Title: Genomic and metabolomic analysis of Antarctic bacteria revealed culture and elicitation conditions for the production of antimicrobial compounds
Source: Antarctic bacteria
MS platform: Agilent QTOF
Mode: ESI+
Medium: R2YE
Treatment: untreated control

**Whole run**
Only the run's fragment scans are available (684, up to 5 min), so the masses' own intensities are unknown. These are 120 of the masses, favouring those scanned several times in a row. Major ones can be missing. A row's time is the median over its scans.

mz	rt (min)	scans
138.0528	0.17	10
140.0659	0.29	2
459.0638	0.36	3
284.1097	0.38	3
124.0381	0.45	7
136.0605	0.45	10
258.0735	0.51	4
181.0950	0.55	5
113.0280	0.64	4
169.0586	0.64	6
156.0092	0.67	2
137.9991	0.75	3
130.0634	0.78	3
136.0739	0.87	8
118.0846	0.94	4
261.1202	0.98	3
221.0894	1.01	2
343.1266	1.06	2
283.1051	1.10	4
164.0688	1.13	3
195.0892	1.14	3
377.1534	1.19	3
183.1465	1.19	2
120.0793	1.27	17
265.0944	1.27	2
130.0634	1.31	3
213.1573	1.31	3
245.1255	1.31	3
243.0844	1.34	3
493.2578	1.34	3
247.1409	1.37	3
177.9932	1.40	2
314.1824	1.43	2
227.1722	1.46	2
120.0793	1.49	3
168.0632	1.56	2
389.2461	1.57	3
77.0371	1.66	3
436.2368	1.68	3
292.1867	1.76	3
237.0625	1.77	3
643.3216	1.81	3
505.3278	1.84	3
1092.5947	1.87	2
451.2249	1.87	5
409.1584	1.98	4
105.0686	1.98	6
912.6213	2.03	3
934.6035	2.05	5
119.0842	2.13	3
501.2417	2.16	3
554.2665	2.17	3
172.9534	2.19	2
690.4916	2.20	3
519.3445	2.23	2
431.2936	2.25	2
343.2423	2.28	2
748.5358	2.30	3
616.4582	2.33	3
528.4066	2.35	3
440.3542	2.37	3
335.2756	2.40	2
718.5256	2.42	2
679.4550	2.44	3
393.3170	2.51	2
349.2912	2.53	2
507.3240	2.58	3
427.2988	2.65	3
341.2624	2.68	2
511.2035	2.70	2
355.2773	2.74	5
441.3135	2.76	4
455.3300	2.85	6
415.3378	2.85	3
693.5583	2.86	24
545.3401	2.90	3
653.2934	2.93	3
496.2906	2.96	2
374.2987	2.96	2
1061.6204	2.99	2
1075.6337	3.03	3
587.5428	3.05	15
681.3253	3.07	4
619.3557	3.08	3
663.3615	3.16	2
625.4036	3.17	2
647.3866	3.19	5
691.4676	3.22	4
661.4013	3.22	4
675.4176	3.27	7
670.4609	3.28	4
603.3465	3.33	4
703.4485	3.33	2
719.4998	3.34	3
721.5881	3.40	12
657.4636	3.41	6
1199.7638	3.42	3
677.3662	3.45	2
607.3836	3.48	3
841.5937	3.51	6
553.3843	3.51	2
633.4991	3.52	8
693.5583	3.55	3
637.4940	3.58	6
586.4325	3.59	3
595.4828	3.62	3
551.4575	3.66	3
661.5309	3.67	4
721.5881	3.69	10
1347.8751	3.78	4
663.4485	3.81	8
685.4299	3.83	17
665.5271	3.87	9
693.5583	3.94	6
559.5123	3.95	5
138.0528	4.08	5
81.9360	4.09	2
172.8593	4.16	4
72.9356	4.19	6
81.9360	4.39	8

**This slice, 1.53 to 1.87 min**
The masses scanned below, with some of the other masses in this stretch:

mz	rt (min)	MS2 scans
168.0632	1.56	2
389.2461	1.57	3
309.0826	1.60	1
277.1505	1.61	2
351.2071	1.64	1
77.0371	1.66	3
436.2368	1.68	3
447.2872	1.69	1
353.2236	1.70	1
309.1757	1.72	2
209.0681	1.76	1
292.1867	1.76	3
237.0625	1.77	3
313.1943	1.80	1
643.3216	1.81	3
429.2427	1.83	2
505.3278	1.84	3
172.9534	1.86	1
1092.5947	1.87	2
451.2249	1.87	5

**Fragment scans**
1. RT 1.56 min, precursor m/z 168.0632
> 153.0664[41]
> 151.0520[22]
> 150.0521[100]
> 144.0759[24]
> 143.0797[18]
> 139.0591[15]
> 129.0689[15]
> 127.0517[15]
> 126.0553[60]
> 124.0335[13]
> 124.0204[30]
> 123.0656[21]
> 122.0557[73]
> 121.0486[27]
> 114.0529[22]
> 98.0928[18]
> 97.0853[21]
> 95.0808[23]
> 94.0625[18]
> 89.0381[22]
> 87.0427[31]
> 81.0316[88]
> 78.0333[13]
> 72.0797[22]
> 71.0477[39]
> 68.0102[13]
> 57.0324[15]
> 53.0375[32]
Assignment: Neutral losses: H2O to 150.0521, C2H2O3 to 94.0625. Small ions: 87.0427 C4H7O2+, 72.0797 C4H10N+, 57.0324 C3H5O+. No confident formula. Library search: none.

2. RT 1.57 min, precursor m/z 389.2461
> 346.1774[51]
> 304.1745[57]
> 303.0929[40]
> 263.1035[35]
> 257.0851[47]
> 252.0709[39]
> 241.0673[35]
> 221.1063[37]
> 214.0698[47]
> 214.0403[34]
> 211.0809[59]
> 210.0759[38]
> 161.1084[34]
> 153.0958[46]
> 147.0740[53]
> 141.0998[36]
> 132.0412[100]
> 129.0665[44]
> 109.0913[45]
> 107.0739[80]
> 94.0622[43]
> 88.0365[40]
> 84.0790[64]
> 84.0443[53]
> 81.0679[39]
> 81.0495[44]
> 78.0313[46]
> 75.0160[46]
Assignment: Small ions: 84.0790 C5H10N+, 84.0443 C4H6NO+. No confident formula. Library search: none.

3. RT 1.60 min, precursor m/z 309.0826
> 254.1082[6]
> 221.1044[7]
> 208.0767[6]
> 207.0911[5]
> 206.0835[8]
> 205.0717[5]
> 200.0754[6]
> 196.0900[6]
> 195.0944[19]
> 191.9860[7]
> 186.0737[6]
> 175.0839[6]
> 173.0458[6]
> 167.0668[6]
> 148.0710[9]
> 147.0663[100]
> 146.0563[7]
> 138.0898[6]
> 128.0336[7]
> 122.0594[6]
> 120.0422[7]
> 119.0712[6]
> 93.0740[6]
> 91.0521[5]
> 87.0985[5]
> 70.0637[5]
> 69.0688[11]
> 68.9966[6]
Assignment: Ion formula probably C17H13N2O4+. A better scan would help confirm this.

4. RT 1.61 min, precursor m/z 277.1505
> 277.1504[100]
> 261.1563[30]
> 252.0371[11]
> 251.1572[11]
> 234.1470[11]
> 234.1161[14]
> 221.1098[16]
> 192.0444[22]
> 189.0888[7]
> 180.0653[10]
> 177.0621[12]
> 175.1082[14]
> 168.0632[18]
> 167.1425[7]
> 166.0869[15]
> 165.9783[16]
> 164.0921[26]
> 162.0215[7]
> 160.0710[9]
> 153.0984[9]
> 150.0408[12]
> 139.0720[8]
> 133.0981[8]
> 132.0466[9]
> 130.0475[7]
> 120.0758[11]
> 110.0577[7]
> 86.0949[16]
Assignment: Neutral losses: HNCO to 234.1470. Small ions: 86.0949 C5H12N+. No confident formula. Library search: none.

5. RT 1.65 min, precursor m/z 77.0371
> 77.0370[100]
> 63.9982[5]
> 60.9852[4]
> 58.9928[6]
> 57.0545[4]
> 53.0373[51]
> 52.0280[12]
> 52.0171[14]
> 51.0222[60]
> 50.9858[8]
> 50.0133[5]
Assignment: Ion formula probably C6H5+.

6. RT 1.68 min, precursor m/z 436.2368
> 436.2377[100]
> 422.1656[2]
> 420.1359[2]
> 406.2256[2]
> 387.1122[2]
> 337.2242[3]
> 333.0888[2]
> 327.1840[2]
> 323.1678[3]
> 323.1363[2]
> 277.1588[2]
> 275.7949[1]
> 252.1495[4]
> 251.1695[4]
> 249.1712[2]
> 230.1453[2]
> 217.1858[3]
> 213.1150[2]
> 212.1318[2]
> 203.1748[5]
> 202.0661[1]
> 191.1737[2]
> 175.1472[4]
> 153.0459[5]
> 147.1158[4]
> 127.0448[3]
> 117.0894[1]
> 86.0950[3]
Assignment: Neutral losses: CH2O to 406.2256. Small ions: 86.0950 C5H12N+. No confident formula. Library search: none.

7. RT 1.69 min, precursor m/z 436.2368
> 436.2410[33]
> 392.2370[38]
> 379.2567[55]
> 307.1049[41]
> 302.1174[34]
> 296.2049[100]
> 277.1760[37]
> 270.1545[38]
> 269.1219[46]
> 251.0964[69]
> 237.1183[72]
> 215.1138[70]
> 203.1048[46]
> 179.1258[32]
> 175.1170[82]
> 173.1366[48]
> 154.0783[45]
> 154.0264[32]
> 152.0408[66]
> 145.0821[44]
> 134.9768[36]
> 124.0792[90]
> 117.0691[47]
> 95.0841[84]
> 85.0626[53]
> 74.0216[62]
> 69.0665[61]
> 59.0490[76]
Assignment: Small ions: 59.0490 C3H7O+. No confident formula. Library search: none.

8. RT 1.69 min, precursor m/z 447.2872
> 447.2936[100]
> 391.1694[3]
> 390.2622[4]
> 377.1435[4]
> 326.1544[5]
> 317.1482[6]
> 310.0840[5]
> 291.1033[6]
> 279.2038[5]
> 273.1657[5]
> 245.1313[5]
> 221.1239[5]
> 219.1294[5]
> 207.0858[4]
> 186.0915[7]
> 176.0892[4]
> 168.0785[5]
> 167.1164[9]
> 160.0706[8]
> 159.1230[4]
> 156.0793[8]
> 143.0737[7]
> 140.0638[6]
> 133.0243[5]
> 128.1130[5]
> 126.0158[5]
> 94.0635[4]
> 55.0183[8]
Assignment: Ion formula probably C21H44NaO8+. This ion alone may not settle the call.

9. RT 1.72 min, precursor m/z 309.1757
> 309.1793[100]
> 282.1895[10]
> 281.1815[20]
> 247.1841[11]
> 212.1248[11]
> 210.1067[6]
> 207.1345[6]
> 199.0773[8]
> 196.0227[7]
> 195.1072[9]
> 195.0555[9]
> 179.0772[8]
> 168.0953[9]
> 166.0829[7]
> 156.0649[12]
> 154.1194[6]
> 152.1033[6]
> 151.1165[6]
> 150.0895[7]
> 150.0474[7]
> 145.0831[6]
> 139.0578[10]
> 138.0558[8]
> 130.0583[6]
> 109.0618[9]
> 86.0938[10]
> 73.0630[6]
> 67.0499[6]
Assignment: Ion formula probably C14H26N2NaO4+. The call may need more than this one scan.

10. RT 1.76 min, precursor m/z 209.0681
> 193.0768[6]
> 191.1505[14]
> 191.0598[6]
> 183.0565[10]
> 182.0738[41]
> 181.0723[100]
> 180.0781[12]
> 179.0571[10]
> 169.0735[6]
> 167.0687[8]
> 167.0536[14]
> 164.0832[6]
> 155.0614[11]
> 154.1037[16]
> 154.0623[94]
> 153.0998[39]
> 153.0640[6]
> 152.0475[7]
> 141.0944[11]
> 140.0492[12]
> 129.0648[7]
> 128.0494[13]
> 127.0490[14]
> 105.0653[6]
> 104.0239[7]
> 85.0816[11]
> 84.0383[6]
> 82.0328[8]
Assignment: Ion formula probably C13H9N2O+. A better scan would help confirm this. Much of the strong signal is not assigned to this ion.

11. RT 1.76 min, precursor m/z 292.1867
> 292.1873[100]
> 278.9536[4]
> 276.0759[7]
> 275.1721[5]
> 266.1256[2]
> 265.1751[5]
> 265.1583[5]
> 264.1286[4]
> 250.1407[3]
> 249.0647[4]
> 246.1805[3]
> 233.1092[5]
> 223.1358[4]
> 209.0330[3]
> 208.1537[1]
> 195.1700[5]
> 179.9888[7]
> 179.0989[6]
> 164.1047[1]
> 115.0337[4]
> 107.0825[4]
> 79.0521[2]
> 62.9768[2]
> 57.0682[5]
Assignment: Ion formula probably C17H26NO3+. A better scan would help confirm this.

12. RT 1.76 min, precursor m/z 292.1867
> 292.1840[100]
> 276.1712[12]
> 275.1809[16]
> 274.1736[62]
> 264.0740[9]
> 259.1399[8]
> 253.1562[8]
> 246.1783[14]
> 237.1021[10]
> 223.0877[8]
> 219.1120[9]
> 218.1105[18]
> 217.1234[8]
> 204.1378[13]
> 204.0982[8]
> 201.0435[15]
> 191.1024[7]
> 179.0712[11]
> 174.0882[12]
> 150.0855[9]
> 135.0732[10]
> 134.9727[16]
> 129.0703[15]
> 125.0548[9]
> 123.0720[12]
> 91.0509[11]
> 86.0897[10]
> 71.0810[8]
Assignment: Tentative formulas, best first: C12H26N3O5+, score 0.11. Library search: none.

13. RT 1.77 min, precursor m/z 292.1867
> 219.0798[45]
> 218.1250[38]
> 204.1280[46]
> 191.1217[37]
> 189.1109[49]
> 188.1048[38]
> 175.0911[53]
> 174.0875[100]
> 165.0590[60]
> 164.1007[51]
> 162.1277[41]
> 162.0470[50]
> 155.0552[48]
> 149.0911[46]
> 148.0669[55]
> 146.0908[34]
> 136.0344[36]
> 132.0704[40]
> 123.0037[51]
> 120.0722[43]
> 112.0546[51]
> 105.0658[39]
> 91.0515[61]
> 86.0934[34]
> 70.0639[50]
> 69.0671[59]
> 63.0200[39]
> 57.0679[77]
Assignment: Ion formula probably C17H26NO3+. A better scan would help confirm this. Much of the strong signal is not assigned to this ion.

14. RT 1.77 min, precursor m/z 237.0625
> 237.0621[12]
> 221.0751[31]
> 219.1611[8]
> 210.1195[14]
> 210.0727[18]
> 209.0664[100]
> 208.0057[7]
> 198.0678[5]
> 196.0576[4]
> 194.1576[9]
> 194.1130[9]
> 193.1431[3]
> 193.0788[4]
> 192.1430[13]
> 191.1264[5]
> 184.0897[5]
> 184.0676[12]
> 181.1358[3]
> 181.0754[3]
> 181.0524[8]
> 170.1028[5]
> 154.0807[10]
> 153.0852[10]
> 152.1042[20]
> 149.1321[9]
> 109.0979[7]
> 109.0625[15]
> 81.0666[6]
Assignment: Ion formula C14H9N2O2+; adduct and structure open. A better scan would help confirm this.

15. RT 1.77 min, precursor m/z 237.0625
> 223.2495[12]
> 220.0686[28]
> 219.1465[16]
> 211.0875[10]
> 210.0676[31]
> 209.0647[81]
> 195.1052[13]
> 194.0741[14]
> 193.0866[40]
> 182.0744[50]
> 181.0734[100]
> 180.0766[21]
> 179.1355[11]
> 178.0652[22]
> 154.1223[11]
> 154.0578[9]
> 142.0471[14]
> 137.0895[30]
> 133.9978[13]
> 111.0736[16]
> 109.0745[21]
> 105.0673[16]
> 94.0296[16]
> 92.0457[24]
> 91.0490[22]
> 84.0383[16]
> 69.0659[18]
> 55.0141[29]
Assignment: Ion formula C14H9N2O2+; adduct and structure open. A better scan would help confirm this. Much of the strong signal is not assigned to this ion.

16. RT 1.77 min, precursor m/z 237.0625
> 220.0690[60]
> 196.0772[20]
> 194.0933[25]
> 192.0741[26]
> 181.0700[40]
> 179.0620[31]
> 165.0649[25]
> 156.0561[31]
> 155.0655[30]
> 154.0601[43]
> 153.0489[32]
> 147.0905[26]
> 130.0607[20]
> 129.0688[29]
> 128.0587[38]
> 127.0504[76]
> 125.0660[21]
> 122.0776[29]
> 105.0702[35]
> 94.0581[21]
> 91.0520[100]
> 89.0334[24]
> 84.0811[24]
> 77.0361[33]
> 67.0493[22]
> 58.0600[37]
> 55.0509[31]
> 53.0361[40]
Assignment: Ion formula C14H9N2O2+; adduct and structure open. A better scan would help confirm this. Much of the strong signal is not assigned to this ion.

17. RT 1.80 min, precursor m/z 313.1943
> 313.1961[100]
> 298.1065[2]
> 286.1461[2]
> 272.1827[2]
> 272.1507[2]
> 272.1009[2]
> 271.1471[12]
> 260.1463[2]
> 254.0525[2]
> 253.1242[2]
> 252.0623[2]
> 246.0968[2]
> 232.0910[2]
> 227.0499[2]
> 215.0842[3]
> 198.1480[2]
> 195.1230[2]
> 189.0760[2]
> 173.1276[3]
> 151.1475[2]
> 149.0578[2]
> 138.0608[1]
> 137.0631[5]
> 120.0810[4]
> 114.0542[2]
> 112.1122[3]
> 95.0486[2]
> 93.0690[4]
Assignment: Neutral losses: C3H6 to 271.1471. Small ions: 120.0810 C8H10N+, 112.1122 C7H14N+. Tentative formulas, best first: C16H29N2O2S+, score 0.10. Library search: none.

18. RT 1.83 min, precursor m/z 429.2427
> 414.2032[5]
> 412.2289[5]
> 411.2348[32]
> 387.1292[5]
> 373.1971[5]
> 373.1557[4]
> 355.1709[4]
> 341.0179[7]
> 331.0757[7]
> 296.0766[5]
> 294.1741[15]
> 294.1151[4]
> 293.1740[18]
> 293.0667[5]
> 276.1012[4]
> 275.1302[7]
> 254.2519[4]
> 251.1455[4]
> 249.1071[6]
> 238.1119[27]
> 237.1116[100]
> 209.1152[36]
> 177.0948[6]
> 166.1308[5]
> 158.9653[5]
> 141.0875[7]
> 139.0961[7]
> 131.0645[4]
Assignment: Likely formula C22H36O8 ([M+H]+, ion C22H37O8+). A better scan would help confirm this. (p = 0.80).
Peak assignments:
- 209.1152 C12H17O3+
- 237.1116 C13H17O4+ (loss of C9H20O4)
- 293.1740 C17H25O4+ (loss of C5H12O4)
- 411.2348 C22H35O7+ (loss of H2O)

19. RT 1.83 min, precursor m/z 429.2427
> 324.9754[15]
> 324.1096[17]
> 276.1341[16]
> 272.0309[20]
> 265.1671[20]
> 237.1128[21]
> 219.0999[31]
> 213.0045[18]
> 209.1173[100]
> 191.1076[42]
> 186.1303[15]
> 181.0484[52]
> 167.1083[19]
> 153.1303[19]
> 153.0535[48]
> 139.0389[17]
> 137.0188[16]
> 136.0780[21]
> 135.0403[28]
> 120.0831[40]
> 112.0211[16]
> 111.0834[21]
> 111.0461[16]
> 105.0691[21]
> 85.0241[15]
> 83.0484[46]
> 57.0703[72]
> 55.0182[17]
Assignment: Small ions: 57.0703 C4H9+, 55.0182 C3H3O+. No confident formula. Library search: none.

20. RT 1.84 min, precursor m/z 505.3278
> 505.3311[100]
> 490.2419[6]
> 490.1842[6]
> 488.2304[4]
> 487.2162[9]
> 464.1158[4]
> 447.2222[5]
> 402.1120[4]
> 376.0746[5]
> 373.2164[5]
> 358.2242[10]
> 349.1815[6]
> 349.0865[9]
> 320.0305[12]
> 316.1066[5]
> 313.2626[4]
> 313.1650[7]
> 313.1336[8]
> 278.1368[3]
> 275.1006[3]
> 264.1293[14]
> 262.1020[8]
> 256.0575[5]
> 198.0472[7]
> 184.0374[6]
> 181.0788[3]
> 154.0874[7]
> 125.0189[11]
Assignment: Ion formula probably C24H50NaO9+. This ion alone may not settle the call.

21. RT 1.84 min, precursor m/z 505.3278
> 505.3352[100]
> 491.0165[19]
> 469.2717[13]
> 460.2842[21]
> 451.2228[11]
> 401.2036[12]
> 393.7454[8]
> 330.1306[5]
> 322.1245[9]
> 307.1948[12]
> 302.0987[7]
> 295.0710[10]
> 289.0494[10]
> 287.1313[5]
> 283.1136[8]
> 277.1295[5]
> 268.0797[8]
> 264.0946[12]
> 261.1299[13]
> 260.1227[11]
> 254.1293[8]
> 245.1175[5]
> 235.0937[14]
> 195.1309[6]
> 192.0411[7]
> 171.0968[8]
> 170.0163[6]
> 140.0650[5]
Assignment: Ion formula probably C24H50NaO9+. This ion alone may not settle the call.

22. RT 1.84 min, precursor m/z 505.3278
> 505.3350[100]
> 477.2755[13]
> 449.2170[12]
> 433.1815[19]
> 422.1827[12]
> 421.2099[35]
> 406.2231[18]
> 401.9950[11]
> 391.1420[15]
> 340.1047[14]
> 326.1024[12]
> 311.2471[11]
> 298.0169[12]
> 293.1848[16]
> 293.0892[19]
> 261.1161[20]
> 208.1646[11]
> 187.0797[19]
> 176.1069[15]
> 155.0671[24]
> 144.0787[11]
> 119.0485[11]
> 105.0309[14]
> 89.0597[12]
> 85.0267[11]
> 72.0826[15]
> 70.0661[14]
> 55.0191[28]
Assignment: Small ions: 89.0597 C4H9O2+, 70.0661 C4H8N+, 55.0191 C3H3O+. No confident formula. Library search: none.

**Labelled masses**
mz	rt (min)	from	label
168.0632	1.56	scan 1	unknown
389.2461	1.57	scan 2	unknown
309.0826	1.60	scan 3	tentatively C17H13N2O4+
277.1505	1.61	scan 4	unknown
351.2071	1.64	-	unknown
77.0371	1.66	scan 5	tentatively C6H5+
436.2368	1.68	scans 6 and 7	unknown
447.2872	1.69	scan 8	tentatively C21H44NaO8+
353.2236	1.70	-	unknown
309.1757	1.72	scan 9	tentatively C14H26N2NaO4+
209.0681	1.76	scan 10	tentatively C13H9N2O+ (the spectrum may be mixed)
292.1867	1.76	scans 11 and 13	tentatively C17H26NO3+
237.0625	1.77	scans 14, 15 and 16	probably C14H9N2O2+
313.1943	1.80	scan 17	unknown
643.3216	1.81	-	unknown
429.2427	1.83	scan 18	probably C22H36O8 [M+H]+
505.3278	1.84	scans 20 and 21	tentatively C24H50NaO9+
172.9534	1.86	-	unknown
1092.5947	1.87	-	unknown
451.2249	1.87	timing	probably [M+Na]+ of the molecule that gives 429.2427 (C22H36O8)

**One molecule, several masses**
- At 1.83 min, 2 masses probably come from one molecule, C22H36O8: 429.2427 [M+H]+ and 451.2249 [M+Na]+.